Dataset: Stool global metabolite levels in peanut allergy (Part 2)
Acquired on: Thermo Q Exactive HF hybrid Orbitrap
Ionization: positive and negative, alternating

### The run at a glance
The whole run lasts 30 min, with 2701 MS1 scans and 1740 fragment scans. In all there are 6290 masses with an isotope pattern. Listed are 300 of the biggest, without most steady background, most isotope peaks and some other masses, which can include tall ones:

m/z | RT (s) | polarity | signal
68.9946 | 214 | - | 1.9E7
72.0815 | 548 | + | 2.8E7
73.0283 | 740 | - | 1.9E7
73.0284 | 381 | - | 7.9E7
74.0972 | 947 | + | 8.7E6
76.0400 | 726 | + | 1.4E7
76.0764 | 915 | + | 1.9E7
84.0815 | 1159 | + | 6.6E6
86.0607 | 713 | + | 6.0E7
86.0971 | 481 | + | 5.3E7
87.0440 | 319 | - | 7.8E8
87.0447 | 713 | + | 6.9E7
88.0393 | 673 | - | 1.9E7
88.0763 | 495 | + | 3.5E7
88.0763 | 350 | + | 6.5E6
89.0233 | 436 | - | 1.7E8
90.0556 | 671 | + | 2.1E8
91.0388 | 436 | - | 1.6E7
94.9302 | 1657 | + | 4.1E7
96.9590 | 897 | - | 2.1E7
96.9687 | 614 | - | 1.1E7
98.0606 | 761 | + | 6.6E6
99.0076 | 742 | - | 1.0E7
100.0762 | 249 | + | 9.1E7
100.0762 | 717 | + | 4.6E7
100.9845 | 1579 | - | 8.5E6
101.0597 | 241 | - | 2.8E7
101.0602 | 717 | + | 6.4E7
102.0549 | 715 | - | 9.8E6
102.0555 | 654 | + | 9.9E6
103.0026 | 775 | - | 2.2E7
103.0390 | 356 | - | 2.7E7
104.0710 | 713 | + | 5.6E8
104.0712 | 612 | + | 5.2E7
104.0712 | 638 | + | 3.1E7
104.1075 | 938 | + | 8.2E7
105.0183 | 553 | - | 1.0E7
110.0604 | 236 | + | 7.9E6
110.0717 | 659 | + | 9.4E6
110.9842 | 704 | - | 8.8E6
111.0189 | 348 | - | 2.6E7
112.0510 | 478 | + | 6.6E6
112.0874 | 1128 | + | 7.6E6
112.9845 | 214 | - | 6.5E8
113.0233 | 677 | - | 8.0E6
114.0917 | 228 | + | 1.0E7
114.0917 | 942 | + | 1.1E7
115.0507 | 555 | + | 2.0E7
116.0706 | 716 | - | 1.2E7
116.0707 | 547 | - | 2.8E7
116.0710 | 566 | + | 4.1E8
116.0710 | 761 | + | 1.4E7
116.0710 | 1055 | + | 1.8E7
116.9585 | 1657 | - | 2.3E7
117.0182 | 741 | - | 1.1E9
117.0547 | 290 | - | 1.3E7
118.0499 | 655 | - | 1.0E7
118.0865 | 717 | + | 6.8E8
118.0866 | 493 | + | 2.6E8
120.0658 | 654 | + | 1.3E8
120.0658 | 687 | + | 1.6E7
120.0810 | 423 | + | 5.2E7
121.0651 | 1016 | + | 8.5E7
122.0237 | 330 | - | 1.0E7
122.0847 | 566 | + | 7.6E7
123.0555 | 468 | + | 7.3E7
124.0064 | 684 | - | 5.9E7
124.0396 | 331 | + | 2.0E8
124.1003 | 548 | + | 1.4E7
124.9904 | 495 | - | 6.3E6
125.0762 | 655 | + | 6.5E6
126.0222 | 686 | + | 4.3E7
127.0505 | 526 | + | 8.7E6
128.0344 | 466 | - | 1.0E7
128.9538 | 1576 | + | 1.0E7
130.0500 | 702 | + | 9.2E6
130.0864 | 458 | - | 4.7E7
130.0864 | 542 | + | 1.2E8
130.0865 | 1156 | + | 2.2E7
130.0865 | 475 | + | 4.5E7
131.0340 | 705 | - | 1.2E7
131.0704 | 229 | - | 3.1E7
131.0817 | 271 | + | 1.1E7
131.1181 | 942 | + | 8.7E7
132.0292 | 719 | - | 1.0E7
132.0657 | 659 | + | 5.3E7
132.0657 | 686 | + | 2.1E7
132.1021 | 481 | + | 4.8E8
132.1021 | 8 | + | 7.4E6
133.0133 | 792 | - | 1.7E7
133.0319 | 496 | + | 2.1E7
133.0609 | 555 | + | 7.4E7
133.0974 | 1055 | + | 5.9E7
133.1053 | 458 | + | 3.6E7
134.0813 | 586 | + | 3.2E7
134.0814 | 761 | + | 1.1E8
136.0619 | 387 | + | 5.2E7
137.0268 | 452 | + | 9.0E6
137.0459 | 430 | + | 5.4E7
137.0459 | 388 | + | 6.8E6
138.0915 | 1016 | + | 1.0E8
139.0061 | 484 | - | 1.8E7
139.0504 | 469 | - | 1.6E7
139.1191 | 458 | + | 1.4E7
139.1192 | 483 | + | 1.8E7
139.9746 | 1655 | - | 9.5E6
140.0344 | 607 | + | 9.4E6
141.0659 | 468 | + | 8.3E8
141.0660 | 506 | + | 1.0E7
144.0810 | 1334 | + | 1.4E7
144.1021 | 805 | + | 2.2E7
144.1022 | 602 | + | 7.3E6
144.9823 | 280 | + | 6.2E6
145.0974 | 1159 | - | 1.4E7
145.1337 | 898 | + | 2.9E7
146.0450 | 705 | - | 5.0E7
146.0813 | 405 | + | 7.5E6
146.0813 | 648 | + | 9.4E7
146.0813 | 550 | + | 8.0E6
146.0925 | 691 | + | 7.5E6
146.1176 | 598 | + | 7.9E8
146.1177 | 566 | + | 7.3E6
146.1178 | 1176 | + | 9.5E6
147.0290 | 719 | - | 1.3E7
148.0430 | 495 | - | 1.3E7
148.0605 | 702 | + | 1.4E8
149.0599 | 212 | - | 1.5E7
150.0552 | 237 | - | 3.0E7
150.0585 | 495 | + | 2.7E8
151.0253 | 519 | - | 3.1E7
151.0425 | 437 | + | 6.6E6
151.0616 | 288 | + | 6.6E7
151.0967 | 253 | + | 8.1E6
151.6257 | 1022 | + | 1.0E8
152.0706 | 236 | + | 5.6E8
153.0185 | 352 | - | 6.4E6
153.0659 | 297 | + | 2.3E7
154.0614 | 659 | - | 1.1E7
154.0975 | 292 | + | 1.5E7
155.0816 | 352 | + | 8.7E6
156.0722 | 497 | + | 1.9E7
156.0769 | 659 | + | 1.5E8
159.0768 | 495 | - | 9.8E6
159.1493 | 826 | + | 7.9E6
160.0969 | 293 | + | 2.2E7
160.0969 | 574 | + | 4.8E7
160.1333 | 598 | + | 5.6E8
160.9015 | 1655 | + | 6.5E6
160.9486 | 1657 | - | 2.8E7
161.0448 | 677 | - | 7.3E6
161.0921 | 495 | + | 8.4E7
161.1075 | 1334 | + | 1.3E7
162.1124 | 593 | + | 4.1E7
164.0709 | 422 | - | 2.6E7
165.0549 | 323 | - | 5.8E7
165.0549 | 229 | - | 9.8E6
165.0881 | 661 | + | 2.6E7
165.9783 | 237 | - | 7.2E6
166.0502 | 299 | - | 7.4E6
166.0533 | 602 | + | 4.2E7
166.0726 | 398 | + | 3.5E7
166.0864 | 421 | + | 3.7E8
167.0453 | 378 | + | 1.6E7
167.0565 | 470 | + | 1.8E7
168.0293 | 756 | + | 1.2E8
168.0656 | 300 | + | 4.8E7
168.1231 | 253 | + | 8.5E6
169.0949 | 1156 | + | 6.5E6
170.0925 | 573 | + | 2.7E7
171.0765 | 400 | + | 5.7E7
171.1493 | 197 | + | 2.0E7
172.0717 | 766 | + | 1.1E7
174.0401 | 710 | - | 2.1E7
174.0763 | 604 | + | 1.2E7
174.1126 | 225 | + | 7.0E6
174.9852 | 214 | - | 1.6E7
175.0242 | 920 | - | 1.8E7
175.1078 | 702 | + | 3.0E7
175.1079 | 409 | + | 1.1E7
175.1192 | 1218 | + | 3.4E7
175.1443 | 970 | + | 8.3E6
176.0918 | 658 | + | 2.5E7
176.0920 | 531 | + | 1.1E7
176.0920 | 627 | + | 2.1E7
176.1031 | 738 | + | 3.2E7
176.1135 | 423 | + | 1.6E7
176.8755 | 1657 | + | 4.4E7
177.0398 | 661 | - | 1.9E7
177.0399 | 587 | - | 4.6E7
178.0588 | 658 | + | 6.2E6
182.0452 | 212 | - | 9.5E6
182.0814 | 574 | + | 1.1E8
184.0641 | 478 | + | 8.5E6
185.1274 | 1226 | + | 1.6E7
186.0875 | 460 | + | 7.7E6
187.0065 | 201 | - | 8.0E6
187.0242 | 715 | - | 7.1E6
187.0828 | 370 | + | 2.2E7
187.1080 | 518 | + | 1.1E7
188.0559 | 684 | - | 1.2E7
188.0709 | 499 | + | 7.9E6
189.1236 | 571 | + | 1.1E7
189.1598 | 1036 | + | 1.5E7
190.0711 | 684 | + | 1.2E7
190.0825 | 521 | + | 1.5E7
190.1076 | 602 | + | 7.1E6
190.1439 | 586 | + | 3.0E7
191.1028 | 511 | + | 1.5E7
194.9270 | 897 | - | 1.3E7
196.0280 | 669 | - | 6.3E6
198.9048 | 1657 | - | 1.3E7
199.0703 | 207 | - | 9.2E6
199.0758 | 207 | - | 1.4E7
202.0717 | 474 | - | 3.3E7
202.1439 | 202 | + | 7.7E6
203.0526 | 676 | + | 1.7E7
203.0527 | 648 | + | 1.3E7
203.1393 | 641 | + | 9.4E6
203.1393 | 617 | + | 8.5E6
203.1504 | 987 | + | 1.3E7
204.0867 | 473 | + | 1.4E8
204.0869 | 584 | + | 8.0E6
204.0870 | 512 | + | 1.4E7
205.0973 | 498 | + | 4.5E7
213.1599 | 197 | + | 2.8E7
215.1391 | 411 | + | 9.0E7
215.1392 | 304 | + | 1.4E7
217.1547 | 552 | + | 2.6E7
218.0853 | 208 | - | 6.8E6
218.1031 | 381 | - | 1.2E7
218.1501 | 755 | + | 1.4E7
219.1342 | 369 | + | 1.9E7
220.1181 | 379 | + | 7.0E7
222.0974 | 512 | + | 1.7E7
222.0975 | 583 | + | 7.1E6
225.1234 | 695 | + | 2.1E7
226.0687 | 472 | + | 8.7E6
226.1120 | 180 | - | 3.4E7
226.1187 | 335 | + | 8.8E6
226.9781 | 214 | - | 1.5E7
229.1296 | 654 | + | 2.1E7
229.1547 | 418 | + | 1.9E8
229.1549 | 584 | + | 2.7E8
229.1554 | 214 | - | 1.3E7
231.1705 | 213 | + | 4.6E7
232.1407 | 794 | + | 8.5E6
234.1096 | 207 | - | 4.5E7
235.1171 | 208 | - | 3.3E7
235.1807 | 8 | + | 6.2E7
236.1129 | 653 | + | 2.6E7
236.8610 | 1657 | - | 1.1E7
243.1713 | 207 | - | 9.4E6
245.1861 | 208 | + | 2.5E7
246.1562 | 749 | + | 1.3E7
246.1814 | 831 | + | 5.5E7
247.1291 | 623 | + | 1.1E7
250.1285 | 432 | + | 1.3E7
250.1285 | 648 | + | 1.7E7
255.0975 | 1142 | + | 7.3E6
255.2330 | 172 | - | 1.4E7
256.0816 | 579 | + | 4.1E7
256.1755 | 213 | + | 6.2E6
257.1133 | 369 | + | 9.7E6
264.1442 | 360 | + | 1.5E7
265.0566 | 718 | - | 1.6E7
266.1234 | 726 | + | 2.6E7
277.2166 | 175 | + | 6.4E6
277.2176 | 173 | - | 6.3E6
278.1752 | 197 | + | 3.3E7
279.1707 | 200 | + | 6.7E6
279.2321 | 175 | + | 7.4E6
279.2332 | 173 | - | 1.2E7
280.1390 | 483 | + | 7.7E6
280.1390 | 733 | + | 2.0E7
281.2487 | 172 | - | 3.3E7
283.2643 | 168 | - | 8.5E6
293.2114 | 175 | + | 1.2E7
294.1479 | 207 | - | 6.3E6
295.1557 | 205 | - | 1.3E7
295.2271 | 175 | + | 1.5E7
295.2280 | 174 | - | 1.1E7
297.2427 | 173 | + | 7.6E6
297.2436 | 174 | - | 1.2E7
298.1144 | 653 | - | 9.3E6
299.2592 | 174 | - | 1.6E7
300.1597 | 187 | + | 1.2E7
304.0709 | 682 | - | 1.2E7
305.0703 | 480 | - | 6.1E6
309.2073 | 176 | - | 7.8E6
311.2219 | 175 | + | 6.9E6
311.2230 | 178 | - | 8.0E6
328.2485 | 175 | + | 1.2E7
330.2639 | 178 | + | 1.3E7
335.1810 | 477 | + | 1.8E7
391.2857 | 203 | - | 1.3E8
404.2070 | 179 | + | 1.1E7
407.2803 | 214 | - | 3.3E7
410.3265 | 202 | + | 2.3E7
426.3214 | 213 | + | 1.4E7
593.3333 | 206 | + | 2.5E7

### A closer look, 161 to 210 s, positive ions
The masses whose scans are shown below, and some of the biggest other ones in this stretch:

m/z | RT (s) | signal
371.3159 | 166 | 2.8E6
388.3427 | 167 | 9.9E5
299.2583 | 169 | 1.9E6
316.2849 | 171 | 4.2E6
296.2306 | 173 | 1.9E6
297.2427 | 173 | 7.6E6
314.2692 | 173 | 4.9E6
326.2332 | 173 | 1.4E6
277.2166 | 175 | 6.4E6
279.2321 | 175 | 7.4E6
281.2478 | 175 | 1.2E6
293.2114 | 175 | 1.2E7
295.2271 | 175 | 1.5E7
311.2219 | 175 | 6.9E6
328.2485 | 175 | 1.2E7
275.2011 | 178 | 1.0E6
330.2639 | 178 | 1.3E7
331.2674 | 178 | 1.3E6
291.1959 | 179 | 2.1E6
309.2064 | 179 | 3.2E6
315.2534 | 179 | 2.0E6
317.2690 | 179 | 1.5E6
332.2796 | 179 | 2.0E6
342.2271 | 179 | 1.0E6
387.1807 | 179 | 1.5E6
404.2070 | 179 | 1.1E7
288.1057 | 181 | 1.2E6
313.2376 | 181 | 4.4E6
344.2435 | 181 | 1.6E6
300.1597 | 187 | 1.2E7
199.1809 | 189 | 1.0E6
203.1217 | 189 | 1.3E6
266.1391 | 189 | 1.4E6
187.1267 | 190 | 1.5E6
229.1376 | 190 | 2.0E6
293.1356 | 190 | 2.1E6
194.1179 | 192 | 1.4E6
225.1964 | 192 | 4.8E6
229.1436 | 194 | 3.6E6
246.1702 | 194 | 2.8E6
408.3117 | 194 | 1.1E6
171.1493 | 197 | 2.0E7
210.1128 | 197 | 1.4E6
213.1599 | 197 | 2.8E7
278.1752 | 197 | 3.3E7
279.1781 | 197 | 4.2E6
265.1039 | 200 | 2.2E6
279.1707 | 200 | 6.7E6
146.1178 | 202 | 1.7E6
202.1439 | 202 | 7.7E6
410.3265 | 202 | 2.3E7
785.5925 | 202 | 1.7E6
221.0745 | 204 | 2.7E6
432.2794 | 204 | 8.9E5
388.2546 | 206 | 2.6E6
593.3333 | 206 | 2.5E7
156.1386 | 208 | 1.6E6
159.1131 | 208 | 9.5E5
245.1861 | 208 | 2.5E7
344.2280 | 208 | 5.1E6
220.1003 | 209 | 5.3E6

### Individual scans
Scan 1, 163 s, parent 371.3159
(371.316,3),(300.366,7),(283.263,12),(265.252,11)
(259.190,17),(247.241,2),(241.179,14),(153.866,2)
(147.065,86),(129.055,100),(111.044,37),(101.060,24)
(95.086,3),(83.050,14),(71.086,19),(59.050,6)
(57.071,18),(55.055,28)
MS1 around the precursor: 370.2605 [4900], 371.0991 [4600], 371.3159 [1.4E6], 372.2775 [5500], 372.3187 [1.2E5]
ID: Di(2-ethylhexyl) adipate, C22H42O4, [M+H]+, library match (level 2). SMILES C(CC)(CCCC)COC(=O)CCCCC(=O)OCC(CC)CCCC. (Lipids and lipid-like molecules > Fatty Acyls).
Peak assignments:
m/z 55.055 C4H7+
m/z 57.071 C4H9+ (piece *CCCC)
m/z 59.050 C3H7O+
m/z 71.086 C5H11+
m/z 83.050 C5H7O+
m/z 101.060 C5H9O2+
m/z 111.044 C6H7O2+
m/z 129.055 C6H9O3+
m/z 147.065 C6H11O4+
m/z 259.190 C14H27O4+ (piece *OC(=O)CCCCC(=O)OCC(CC)CCCC)
m/z 371.316 C22H43O4+ (precursor)

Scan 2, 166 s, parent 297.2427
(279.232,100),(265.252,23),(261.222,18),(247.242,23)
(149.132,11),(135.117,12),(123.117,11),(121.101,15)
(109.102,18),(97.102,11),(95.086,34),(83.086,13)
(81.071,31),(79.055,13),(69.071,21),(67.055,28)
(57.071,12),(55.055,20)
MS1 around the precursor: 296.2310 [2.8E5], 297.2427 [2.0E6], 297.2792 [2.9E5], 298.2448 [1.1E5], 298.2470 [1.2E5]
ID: The ion is C18H33O3+. (p = 1.00).
Peak assignments:
m/z 55.055 C4H7+
m/z 57.071 C4H9+
m/z 67.055 C5H7+
m/z 69.071 C5H9+
m/z 79.055 C6H7+
m/z 81.071 C6H9+
m/z 83.086 C6H11+
m/z 95.086 C7H11+
m/z 97.102 C7H13+
m/z 109.102 C8H13+
m/z 121.101 C9H13+
m/z 123.117 C9H15+
m/z 135.117 C10H15+
m/z 149.132 C11H17+
m/z 261.222 C18H29O+
m/z 279.232 C18H31O2+

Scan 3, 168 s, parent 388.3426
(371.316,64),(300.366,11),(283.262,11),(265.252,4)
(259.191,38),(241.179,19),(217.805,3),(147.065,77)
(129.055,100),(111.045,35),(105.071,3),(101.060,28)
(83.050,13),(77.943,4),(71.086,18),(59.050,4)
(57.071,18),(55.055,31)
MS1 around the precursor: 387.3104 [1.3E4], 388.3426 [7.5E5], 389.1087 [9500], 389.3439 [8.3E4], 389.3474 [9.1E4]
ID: Elutes with scan 1, and the two masses fit one molecule, C22H42O4, as [M+H]+ there and [M+NH4]+ here. So this ion is probably C22H46NO4+.
Peak assignments:
m/z 55.055 C4H7+
m/z 57.071 C4H9+
m/z 59.050 C3H7O+
m/z 71.086 C5H11+
m/z 83.050 C5H7O+
m/z 101.060 C5H9O2+
m/z 111.045 C6H7O2+
m/z 129.055 C6H9O3+
m/z 147.065 C6H11O4+
m/z 259.191 C14H27O4+
m/z 371.316 C22H43O4+

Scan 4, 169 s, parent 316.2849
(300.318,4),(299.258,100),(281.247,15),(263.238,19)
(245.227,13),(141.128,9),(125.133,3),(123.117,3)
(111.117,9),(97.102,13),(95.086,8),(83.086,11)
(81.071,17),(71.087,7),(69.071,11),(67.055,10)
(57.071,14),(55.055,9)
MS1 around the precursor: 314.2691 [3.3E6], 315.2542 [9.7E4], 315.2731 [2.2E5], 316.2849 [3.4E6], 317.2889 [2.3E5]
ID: The ion is C18H38NO3+. (p = 1.00).
Peak assignments:
m/z 55.055 C4H7+
m/z 57.071 C4H9+
m/z 67.055 C5H7+
m/z 69.071 C5H9+
m/z 71.087 C5H11+
m/z 81.071 C6H9+
m/z 83.086 C6H11+
m/z 95.086 C7H11+
m/z 97.102 C7H13+
m/z 111.117 C8H15+
m/z 141.128 C9H17O+
m/z 245.227 C18H29+
m/z 263.238 C18H31O+
m/z 281.247 C18H33O2+
m/z 299.258 C18H35O3+

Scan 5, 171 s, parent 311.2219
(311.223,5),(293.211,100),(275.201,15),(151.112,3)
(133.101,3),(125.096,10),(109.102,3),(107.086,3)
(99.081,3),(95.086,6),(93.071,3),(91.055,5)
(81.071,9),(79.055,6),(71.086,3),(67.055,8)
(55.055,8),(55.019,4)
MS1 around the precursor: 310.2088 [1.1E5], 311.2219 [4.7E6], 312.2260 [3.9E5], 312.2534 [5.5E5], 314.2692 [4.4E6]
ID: The ion is C18H31O4+. (p = 1.00).
Peak assignments:
m/z 55.055 C4H7+
m/z 67.055 C5H7+
m/z 79.055 C6H7+
m/z 81.071 C6H9+
m/z 91.055 C7H7+
m/z 95.086 C7H11+
m/z 125.096 C8H13O+
m/z 275.201 C18H27O2+
m/z 293.211 C18H29O3+
m/z 311.223 C18H31O4+ (precursor)

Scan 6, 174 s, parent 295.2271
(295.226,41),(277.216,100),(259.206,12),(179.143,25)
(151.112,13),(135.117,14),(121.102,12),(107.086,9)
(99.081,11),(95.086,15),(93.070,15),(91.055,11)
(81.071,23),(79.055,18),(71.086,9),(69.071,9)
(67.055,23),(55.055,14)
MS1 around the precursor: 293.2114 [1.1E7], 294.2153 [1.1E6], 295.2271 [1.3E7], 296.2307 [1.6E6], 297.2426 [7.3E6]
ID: The ion is C18H31O3+. (p = 1.00).
Peak assignments:
m/z 55.055 C4H7+
m/z 67.055 C5H7+
m/z 69.071 C5H9+
m/z 71.086 C5H11+
m/z 79.055 C6H7+
m/z 81.071 C6H9+
m/z 91.055 C7H7+
m/z 93.070 C7H9+
m/z 95.086 C7H11+
m/z 99.081 C6H11O+
m/z 107.086 C8H11+
m/z 121.102 C9H13+
m/z 135.117 C10H15+
m/z 151.112 C10H15O+
m/z 179.143 C12H19O+
m/z 259.206 C18H27O+
m/z 277.216 C18H29O2+
m/z 295.226 C18H31O3+ (precursor)

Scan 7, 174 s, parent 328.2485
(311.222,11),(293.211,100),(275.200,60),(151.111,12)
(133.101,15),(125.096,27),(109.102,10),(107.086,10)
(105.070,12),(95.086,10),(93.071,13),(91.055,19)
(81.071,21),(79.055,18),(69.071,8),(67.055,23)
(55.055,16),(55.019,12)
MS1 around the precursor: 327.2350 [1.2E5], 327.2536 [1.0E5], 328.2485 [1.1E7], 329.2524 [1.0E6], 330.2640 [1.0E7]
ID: Comes out with scan 5, and the two masses fit one molecule, C18H30O4, as [M+H]+ there and [M+NH4]+ here. That would make the ion C18H34NO4+.
Peak assignments:
m/z 55.019 C3H3O+
m/z 55.055 C4H7+
m/z 67.055 C5H7+
m/z 69.071 C5H9+
m/z 79.055 C6H7+
m/z 81.071 C6H9+
m/z 91.055 C7H7+
m/z 93.071 C7H9+
m/z 95.086 C7H11+
m/z 105.070 C8H9+
m/z 107.086 C8H11+
m/z 109.102 C8H13+
m/z 125.096 C8H13O+
m/z 133.101 C10H13+
m/z 151.111 C10H15O+
m/z 275.200 C18H27O2+
m/z 293.211 C18H29O3+
m/z 311.222 C18H31O4+

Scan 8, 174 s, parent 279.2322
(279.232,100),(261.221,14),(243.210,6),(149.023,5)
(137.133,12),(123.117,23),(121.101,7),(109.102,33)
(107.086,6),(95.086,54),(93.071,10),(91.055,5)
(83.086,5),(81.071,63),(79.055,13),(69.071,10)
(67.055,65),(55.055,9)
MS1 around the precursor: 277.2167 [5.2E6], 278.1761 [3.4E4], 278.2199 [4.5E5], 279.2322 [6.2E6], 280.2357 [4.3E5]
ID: Appears at about the same time as scan 2, and together they fit one molecule, C18H32O3, as [M+H]+ there and [M+H-H2O]+ here. So this ion is probably C18H31O2+.
Peak assignments:
m/z 55.055 C4H7+
m/z 67.055 C5H7+
m/z 69.071 C5H9+
m/z 79.055 C6H7+
m/z 81.071 C6H9+
m/z 83.086 C6H11+
m/z 91.055 C7H7+
m/z 93.071 C7H9+
m/z 95.086 C7H11+
m/z 107.086 C8H11+
m/z 109.102 C8H13+
m/z 121.101 C9H13+
m/z 123.117 C9H15+
m/z 137.133 C10H17+
m/z 261.221 C18H29O+
m/z 279.232 C18H31O2+ (precursor)

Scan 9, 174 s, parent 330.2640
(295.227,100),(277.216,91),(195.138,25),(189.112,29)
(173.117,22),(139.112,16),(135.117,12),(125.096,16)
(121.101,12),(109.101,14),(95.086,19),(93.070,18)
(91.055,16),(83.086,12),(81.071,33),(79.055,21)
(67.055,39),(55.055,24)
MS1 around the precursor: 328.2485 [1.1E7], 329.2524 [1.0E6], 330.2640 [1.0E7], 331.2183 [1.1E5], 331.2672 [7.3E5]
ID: Ion C18H36NO4+, likely [M+NH4]+ of C18H32O4; structure open. (p = 0.96).
Peak assignments:
m/z 55.055 C4H7+
m/z 67.055 C5H7+
m/z 79.055 C6H7+
m/z 81.071 C6H9+
m/z 83.086 C6H11+
m/z 91.055 C7H7+
m/z 93.070 C7H9+
m/z 95.086 C7H11+
m/z 109.101 C8H13+
m/z 121.101 C9H13+
m/z 125.096 C8H13O+
m/z 135.117 C10H15+
m/z 139.112 C9H15O+
m/z 173.117 C9H17O3+
m/z 189.112 C9H17O4+
m/z 277.216 C18H29O2+
m/z 295.227 C18H31O3+

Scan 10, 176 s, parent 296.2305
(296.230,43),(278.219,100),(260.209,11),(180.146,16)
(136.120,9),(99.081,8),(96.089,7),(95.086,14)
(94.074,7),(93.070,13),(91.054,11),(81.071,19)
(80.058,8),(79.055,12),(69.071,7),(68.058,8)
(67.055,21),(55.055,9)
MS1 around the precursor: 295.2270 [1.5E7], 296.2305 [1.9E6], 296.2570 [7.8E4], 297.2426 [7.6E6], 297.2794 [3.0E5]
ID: The ion is C18H31O3+. What was isolated is the M+1 isotope of that ion.

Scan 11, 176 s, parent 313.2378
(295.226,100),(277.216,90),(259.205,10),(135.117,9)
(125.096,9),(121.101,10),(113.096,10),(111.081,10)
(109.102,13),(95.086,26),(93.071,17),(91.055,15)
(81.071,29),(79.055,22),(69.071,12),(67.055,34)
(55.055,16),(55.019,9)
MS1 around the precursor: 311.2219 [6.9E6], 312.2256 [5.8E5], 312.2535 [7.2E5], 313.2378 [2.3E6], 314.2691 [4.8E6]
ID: Elutes with scan 9, and together they fit one molecule, C18H32O4, as [M+NH4]+ there and [M+H]+ here. So this ion is probably C18H33O4+.
Peak assignments:
m/z 55.019 C3H3O+
m/z 55.055 C4H7+
m/z 67.055 C5H7+
m/z 69.071 C5H9+
m/z 79.055 C6H7+
m/z 81.071 C6H9+
m/z 91.055 C7H7+
m/z 93.071 C7H9+
m/z 95.086 C7H11+
m/z 109.102 C8H13+
m/z 111.081 C7H11O+
m/z 113.096 C7H13O+
m/z 121.101 C9H13+
m/z 125.096 C8H13O+
m/z 135.117 C10H15+
m/z 259.205 C18H27O+
m/z 277.216 C18H29O2+
m/z 295.226 C18H31O3+

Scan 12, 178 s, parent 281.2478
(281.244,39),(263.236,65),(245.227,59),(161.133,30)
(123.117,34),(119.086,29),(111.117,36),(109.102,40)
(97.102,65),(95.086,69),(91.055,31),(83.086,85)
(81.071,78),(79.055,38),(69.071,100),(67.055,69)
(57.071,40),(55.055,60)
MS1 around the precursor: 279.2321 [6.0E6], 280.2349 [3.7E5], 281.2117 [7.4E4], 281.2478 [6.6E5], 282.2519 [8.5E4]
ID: The ion is C18H33O2+. (p = 1.00). Likely class: Fatty Acyls.
Peak assignments:
m/z 55.055 C4H7+
m/z 57.071 C4H9+
m/z 67.055 C5H7+
m/z 69.071 C5H9+
m/z 79.055 C6H7+
m/z 81.071 C6H9+
m/z 83.086 C6H11+
m/z 91.055 C7H7+
m/z 95.086 C7H11+
m/z 97.102 C7H13+
m/z 109.102 C8H13+
m/z 111.117 C8H15+
m/z 119.086 C9H11+
m/z 123.117 C9H15+
m/z 245.227 C18H29+

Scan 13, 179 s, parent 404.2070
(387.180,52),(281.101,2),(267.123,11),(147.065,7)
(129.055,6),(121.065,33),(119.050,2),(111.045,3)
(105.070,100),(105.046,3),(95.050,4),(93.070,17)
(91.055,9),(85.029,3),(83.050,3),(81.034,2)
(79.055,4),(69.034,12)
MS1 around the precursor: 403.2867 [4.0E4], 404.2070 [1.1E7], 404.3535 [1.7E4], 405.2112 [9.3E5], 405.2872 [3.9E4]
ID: Ion C22H30NO6+, likely [M+NH4]+ of C22H26O6; structure open. (p = 0.98).
Possible structures for C22H26O6 [M+NH4]+ (probability):
Cc1ccc(C2OC3COC(c4ccc(C)cc4)OC3C(C(O)CO)O2)cc1, p=0.47
Cc1cccc(C2OC3COC(c4cccc(C)c4)OC3C(C(O)CO)O2)c1, p=0.06
Cc1ccccc1C1OC2COC(c3ccccc3C)OC2C(C(O)CO)O1, p=0.05
Cc1ccc(C2OCC(C3OC(c4ccc(C)cc4)OC3C(O)CO)O2)cc1, p=0.04
something else, p=0.38
Peak assignments:
m/z 69.034 C4H5O+
m/z 79.055 C6H7+
m/z 91.055 C7H7+
m/z 93.070 C7H9+
m/z 95.050 C6H7O+
m/z 105.070 C8H9+
m/z 121.065 C8H9O+
m/z 129.055 C6H9O3+
m/z 147.065 C6H11O4+
m/z 267.123 C14H19O5+
m/z 387.180 C22H27O6+

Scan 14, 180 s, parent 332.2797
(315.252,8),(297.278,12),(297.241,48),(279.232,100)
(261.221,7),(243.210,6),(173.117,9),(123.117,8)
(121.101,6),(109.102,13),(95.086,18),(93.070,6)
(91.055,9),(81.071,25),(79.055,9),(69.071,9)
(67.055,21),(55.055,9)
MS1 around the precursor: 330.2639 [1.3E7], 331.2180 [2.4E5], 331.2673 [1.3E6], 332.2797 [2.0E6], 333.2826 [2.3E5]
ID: Ion C18H38NO4+, likely [M+NH4]+ of C18H34O4; structure open. (p = 0.92). Likely class: Fatty Acyls.
Peak assignments:
m/z 55.055 C4H7+
m/z 67.055 C5H7+
m/z 69.071 C5H9+
m/z 79.055 C6H7+
m/z 81.071 C6H9+
m/z 91.055 C7H7+
m/z 93.070 C7H9+
m/z 95.086 C7H11+
m/z 109.102 C8H13+
m/z 121.101 C9H13+
m/z 123.117 C9H15+
m/z 173.117 C9H17O3+
m/z 243.210 C18H27+
m/z 261.221 C18H29O+
m/z 279.232 C18H31O2+
m/z 315.252 C18H35O4+

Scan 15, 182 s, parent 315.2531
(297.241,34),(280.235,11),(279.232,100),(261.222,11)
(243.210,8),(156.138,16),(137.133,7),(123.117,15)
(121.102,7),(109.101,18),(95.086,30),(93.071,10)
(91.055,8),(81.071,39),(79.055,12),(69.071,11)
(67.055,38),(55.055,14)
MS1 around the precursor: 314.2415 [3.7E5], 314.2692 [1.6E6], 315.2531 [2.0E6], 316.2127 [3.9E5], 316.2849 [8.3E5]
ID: Elutes with scan 14, and the two masses fit one molecule, C18H34O4, as [M+NH4]+ there and [M+H]+ here. So this ion is probably C18H35O4+.
Peak assignments:
m/z 55.055 C4H7+
m/z 67.055 C5H7+
m/z 69.071 C5H9+
m/z 79.055 C6H7+
m/z 81.071 C6H9+
m/z 91.055 C7H7+
m/z 93.071 C7H9+
m/z 95.086 C7H11+
m/z 109.101 C8H13+
m/z 121.102 C9H13+
m/z 123.117 C9H15+
m/z 137.133 C10H17+
m/z 243.210 C18H27+
m/z 261.222 C18H29O+
m/z 279.232 C18H31O2+

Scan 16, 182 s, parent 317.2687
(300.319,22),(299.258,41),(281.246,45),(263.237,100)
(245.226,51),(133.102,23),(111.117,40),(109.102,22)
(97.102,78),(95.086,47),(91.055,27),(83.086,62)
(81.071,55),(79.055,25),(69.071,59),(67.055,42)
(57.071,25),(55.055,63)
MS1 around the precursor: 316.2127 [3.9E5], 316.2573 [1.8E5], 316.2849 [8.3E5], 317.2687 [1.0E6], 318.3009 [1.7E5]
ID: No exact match. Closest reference: Nephromopsic acid, CCCCCCCCCCCCCC1OC(=O)C(C)C1C(=O)O ([M+CH3OH+H]+ 359.2792), shifted by -42.0106 (-C2H2O). Likely C17H32O3, observed as [M+CH3OH+H]+. The scaffold is a hypothesis.
Peak assignments:
m/z 55.055 C4H7+
m/z 57.071 C4H9+
m/z 67.055 C5H7+
m/z 69.071 C5H9+
m/z 79.055 C6H7+
m/z 81.071 C6H9+
m/z 83.086 C6H11+
m/z 91.055 C7H7+
m/z 95.086 C7H11+
m/z 97.102 C7H13+
m/z 109.102 C8H13+
m/z 111.117 C8H15+
m/z 133.102 C10H13+
m/z 245.226 C18H29+
m/z 263.237 C18H31O+
m/z 299.258 C18H35O3+

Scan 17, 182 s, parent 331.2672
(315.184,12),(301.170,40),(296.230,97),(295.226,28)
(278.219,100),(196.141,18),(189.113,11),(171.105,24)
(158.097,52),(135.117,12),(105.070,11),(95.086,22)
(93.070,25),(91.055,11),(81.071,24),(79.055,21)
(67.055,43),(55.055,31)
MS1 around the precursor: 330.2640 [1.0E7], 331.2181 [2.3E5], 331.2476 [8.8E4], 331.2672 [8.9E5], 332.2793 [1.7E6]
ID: Ion formula probably C18H36NO4+. What was isolated is the M+1 isotope of that ion.

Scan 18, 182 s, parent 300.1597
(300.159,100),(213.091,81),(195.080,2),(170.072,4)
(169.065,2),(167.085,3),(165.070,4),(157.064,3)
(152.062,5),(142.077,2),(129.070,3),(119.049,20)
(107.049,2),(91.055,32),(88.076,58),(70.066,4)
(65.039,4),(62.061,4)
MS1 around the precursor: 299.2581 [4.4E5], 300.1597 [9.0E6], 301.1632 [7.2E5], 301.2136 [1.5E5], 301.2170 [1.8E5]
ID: Ion C18H22NO3+, likely [M+H]+ of C18H21NO3; structure open. (p = 0.96). Likely class: Benzene and substituted derivatives.
Peak assignments:
m/z 62.061 C2H8NO+
m/z 65.039 C5H5+
m/z 70.066 C4H8N+
m/z 88.076 C4H10NO+
m/z 91.055 C7H7+
m/z 119.049 C8H7O+
m/z 165.070 C13H9+
m/z 213.091 C14H13O2+
m/z 300.159 C18H22NO3+ (precursor)

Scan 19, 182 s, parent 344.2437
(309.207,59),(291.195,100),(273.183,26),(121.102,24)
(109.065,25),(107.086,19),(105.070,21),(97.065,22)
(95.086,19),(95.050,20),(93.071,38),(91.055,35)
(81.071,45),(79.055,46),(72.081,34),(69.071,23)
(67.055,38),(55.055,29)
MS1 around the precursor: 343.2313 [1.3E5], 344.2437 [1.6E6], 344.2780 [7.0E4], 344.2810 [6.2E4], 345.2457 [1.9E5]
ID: The ion is C18H34NO5+. (p = 0.96).
Peak assignments:
m/z 55.055 C4H7+
m/z 67.055 C5H7+
m/z 69.071 C5H9+
m/z 79.055 C6H7+
m/z 81.071 C6H9+
m/z 91.055 C7H7+
m/z 93.071 C7H9+
m/z 95.050 C6H7O+
m/z 95.086 C7H11+
m/z 97.065 C6H9O+
m/z 105.070 C8H9+
m/z 107.086 C8H11+
m/z 109.065 C7H9O+
m/z 121.102 C9H13+
m/z 291.195 C18H27O3+
m/z 309.207 C18H29O4+

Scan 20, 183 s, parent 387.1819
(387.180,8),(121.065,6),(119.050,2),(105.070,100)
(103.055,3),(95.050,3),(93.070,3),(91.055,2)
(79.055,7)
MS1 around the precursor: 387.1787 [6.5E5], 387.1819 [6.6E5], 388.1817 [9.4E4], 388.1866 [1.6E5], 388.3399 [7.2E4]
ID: Appears at about the same time as scan 13, and together they fit one molecule, C22H26O6, as [M+NH4]+ there and [M+H]+ here. [M+H]+ of C22H26O6; best candidate, uncertain: Cc1ccc(C2OC3COC(c4ccc(C)cc4)OC3C(C(O)CO)O2)cc1. (p = 0.50) The spectrum may be mixed.
Possible structures for C22H26O6 [M+H]+ (probability):
Cc1ccc(C2OC3COC(c4ccc(C)cc4)OC3C(C(O)CO)O2)cc1, p=0.50
Cc1ccc(C2OCC(C3OC(c4ccc(C)cc4)OC3C(O)CO)O2)cc1, p=0.05
Cc1ccc(C2OCC(C(O)C(O)C3COC(c4ccc(C)cc4)O3)O2)cc1, p=0.04
something else, p=0.41
Peak assignments:
m/z 79.055 C6H7+
m/z 105.070 C8H9+
m/z 121.065 C8H9O+
m/z 387.180 C22H27O6+ (precursor)

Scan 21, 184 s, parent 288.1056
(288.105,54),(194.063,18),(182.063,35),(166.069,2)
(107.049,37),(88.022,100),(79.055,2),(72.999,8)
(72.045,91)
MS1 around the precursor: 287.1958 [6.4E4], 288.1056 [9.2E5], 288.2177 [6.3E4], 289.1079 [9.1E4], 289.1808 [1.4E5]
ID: Ion C16H18NO2S+, likely [M+H]+ of C16H17NO2S; structure open. (p = 0.79). Likely class: Benzene and substituted derivatives.
Possible structures for C16H17NO2S [M+H]+ (probability):
CN(C)C(=S)Oc1ccc(Cc2ccccc2O)cc1 (in silico), p=0.20
something else, p=0.80
Peak assignments:
m/z 72.045 C3H6NO+
m/z 88.022 C3H6NS+
m/z 107.049 C7H7O+
m/z 182.063 C9H12NOS+
m/z 194.063 C10H12NOS+
m/z 288.105 C16H18NO2S+ (precursor)

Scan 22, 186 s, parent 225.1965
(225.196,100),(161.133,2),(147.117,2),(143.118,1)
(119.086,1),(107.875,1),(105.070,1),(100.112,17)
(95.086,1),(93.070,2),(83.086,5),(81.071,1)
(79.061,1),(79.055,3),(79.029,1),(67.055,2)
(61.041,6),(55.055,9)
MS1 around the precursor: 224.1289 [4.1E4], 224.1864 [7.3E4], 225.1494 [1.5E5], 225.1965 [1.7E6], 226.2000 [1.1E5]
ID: [M+H]+ of C13H24N2O: Dicyclohexylurea, O=C(NC1CCCCC1)NC1CCCCC1. (p = 0.95). Likely class: Organic carbonic acids and derivatives.
Possible structures for C13H24N2O [M+H]+ (probability):
Dicyclohexylurea, O=C(NC1CCCCC1)NC1CCCCC1, p=0.95
something else, p=0.05
Peak assignments:
m/z 55.055 C4H7+
m/z 67.055 C5H7+
m/z 79.029 C4H3N2+
m/z 79.055 C6H7+
m/z 81.071 C6H9+
m/z 83.086 C6H11+ (piece *C1CCCCC1)
m/z 93.070 C7H9+
m/z 95.086 C7H11+
m/z 100.112 C6H14N+ (piece *NC1CCCCC1)
m/z 105.070 C8H9+
m/z 119.086 C9H11+
m/z 143.118 C7H15N2O+ (piece *NC(=O)NC1CCCCC1)
m/z 147.117 C11H15+
m/z 161.133 C12H17+
m/z 225.196 C13H25N2O+ (precursor)

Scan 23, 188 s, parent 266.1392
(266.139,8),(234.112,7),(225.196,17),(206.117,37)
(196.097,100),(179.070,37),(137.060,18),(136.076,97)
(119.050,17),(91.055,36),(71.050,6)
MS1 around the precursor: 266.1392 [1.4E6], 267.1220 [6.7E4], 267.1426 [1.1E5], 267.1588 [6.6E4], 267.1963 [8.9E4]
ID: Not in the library, but it fragments like 3-hydroxypentanoyl tyrosine (CCC(O)CC(=O)NC(Cc1ccc(O)cc1)C(=O)O) offset by -15.9949 = -O. So [M+H]+ of C14H19NO4. Most simply one oxygen fewer (a deoxy form), position undetermined. The scaffold is a hypothesis.
Peak assignments:
m/z 71.050 C4H7O+
m/z 91.055 C7H7+
m/z 119.050 C8H7O+
m/z 136.076 C8H10NO+
m/z 137.060 C8H9O2+
m/z 179.070 C10H11O3+
m/z 196.097 C10H14NO3+
m/z 206.117 C12H16NO2+
m/z 234.112 C13H16NO3+
m/z 266.139 C14H20NO4+ (precursor)

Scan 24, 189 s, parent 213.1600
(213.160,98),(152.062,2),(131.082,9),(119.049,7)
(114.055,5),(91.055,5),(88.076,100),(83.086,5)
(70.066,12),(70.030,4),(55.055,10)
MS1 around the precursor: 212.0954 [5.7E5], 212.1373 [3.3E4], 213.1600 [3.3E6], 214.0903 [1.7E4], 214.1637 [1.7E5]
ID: The ion is C11H21N2O2+. (p = 1.00). Likely class: Oxazinanes.
Peak assignments:
m/z 55.055 C4H7+
m/z 70.066 C4H8N+
m/z 83.086 C6H11+
m/z 88.076 C4H10NO+
m/z 91.055 C7H7+
m/z 114.055 C5H8NO2+
m/z 131.082 C5H11N2O2+
m/z 213.160 C11H21N2O2+ (precursor)

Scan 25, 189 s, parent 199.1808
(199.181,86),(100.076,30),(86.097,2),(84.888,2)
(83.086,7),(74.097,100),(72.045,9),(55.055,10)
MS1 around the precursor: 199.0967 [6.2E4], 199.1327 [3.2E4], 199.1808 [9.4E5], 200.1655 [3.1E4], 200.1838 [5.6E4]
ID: Ion C11H23N2O+, likely [M+H]+ of C11H22N2O; structure open. (p = 0.95). Likely class: Organic carbonic acids and derivatives.
Possible structures for C11H22N2O [M+H]+ (probability):
3-cyclohexyl-1,1-diethylurea, CCN(CC)C(=O)NC1CCCCC1, p=0.20
something else, p=0.80
Peak assignments:
m/z 55.055 C4H7+
m/z 72.045 C3H6NO+
m/z 74.097 C4H12N+
m/z 83.086 C6H11+
m/z 100.076 C5H10NO+
m/z 199.181 C11H23N2O+ (precursor)

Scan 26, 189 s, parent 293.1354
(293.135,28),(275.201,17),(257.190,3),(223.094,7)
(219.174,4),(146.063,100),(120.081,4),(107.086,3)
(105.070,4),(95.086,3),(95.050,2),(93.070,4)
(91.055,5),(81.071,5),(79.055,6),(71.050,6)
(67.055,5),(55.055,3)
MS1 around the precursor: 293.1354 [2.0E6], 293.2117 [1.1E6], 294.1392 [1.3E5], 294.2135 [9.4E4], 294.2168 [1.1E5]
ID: Fragments with one fitting formula: 81.071 C6H9+, 79.055 C6H7+, 71.050 C4H7O+, 67.055 C5H7+. Candidate ion formulas, none certain: C12H25N2O2S2+ 0.49. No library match.

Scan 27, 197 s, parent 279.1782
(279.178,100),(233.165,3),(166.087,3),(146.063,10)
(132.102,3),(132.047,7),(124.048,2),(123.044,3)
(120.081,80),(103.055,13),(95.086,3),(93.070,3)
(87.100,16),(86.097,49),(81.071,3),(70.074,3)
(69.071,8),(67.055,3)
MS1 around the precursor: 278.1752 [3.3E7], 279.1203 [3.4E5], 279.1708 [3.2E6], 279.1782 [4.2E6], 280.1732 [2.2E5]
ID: Fragments with one fitting formula: 103.055 C8H7+, 86.097 C5H12N+, 69.071 C5H9+. Often a marker: 86.097 (leucine or isoleucine immonium); isomers are possible. Formula: undetermined. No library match.

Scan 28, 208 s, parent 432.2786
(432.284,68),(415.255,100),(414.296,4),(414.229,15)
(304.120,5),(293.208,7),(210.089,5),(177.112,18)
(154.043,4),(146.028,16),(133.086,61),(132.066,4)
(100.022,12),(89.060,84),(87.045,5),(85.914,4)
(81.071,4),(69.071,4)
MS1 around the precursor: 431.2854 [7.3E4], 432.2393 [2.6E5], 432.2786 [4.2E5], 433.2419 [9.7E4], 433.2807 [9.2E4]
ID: Fragments with one fitting formula: 133.086 C6H13O3+, 89.060 C4H9O2+. Often a marker: 133.086 (polyethylene glycol unit), 89.060 (polyethylene glycol unit); isomers are possible. Formula: undetermined. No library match.

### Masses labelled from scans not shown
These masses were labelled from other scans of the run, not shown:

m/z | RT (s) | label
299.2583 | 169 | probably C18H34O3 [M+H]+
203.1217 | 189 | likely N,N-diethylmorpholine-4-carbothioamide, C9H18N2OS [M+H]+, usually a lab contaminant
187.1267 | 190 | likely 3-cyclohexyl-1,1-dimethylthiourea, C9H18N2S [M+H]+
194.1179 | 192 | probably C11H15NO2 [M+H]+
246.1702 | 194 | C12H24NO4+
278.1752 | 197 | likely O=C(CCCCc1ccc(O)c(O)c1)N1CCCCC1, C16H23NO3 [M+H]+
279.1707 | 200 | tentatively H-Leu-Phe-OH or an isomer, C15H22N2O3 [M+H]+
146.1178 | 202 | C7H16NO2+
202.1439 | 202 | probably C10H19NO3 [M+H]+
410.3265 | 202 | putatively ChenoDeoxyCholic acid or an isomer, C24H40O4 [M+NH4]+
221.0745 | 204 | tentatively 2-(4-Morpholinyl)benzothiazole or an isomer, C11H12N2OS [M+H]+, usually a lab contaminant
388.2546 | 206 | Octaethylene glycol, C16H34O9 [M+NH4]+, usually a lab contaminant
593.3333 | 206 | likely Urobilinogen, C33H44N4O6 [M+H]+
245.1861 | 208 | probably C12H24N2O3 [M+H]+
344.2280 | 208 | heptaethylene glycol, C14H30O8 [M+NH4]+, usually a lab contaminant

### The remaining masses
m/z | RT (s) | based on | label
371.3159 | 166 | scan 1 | putatively Di(2-ethylhexyl) adipate, C22H42O4 [M+H]+, usually a lab contaminant
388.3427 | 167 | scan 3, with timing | probably [M+NH4]+ of the molecule that gives 371.3159 (putatively Di(2-ethylhexyl) adipate), usually a lab contaminant
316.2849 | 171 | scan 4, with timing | probably [M+NH4]+ of the molecule that gives 299.2583 (C18H34O3)
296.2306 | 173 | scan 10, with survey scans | probably an isotope peak of 295.2271
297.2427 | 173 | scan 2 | C18H33O3+, which with 314.2692 and 279.2321 fits [M+H]+ of C18H32O3
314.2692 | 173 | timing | probably [M+NH4]+ of the molecule that gives 297.2427 (C18H32O3)
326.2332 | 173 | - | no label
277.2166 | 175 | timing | probably [M+H-2H2O]+ of the molecule that gives 330.2639 (C18H32O4)
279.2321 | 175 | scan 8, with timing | probably [M+H-H2O]+ of the molecule that gives 297.2427 (C18H32O3)
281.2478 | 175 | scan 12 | C18H33O2+
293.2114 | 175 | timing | probably [M+H-H2O]+ of the molecule that gives 328.2485 (C18H30O4)
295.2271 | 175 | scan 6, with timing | probably [M+H-H2O]+ of the molecule that gives 330.2639 (C18H32O4)
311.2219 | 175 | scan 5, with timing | probably [M+H]+ of the molecule that gives 328.2485 (C18H30O4)
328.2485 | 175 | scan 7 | C18H34NO4+, which with 311.2219, 293.2114 and 275.2011 fits [M+NH4]+ of C18H30O4
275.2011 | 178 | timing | probably [M+H-2H2O]+ of the molecule that gives 328.2485 (C18H30O4)
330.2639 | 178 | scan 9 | probably C18H32O4 [M+NH4]+
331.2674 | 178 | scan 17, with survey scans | probably an isotope peak of 330.2639
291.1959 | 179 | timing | probably [M+H-2H2O]+ of the molecule that gives 344.2435 (C18H30O5)
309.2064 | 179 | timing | probably [M+H-H2O]+ of the molecule that gives 344.2435 (C18H30O5)
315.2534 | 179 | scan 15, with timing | probably [M+H]+ of the molecule that gives 332.2796 (C18H34O4)
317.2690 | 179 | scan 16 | probably C17H32O3 [M+CH3OH+H]+
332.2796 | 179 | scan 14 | probably C18H34O4 [M+NH4]+
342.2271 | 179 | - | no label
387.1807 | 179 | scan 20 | tentatively Cc1ccc(C2OC3COC(c4ccc(C)cc4)OC3C(C(O)CO)O2)cc1, C22H26O6 [M+H]+ (the spectrum may be mixed)
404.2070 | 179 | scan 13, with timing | probably [M+NH4]+ of the molecule that gives 387.1807 (C22H26O6)
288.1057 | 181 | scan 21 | probably C16H17NO2S [M+H]+
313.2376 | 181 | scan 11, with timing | probably [M+H]+ of the molecule that gives 330.2639 (C18H32O4)
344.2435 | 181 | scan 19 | C18H34NO5+, which with 309.2064 and 291.1959 fits [M+NH4]+ of C18H30O5
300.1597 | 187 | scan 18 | probably C18H21NO3 [M+H]+
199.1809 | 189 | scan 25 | probably C11H22N2O [M+H]+
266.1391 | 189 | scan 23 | probably C14H19NO4 [M+H]+
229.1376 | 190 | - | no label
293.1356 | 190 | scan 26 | no label
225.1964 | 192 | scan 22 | Dicyclohexylurea, C13H24N2O [M+H]+, usually a lab contaminant
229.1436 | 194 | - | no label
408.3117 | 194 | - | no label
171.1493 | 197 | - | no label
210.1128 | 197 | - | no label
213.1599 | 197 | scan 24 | C11H21N2O2+
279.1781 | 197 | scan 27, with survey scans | probably an isotope peak of 278.1752
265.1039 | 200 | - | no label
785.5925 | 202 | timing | probably [2M+H]+ of the molecule that gives 410.3265 (putatively ChenoDeoxyCholic acid or an isomer)
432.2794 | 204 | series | probably a PEG-type polymer or detergent, one of a series 44.026 Da apart in neutral mass
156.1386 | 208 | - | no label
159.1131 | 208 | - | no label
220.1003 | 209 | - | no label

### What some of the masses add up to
- At 166 s, 2 masses probably come from one molecule, putatively Di(2-ethylhexyl) adipate (C22H42O4), usually a lab contaminant: 371.3159 [M+H]+ and 388.3427 [M+NH4]+.
- At 169 s, 2 masses probably come from one molecule, C18H34O3: 299.2583 [M+H]+ and 316.2849 [M+NH4]+.
- At 173 s, 3 masses probably come from one molecule, C18H32O3: 297.2427 [M+H]+, 314.2692 [M+NH4]+ and 279.2321 [M+H-H2O]+.
- At 175 s, 4 masses probably come from one molecule, C18H30O4: 328.2485 [M+NH4]+, 311.2219 [M+H]+, 293.2114 [M+H-H2O]+ and 275.2011 [M+H-2H2O]+.
- At 178 s, 4 masses probably come from one molecule, C18H32O4: 330.2639 [M+NH4]+, 313.2376 [M+H]+, 295.2271 [M+H-H2O]+ and 277.2166 [M+H-2H2O]+.
- At 179 s, 2 masses probably come from one molecule, tentatively Cc1ccc(C2OC3COC(c4ccc(C)cc4)OC3C(C(O)CO)O2)cc1 (C22H26O6): 387.1807 [M+H]+ and 404.2070 [M+NH4]+.
- At 179 s, 2 masses probably come from one molecule, C18H34O4: 332.2796 [M+NH4]+ and 315.2534 [M+H]+.
- At 181 s, 3 masses probably come from one molecule, C18H30O5: 344.2435 [M+NH4]+, 309.2064 [M+H-H2O]+ and 291.1959 [M+H-2H2O]+.
- At 202 s, 2 masses probably come from one molecule, putatively ChenoDeoxyCholic acid or an isomer (C24H40O4): 410.3265 [M+NH4]+ and 785.5925 [2M+H]+.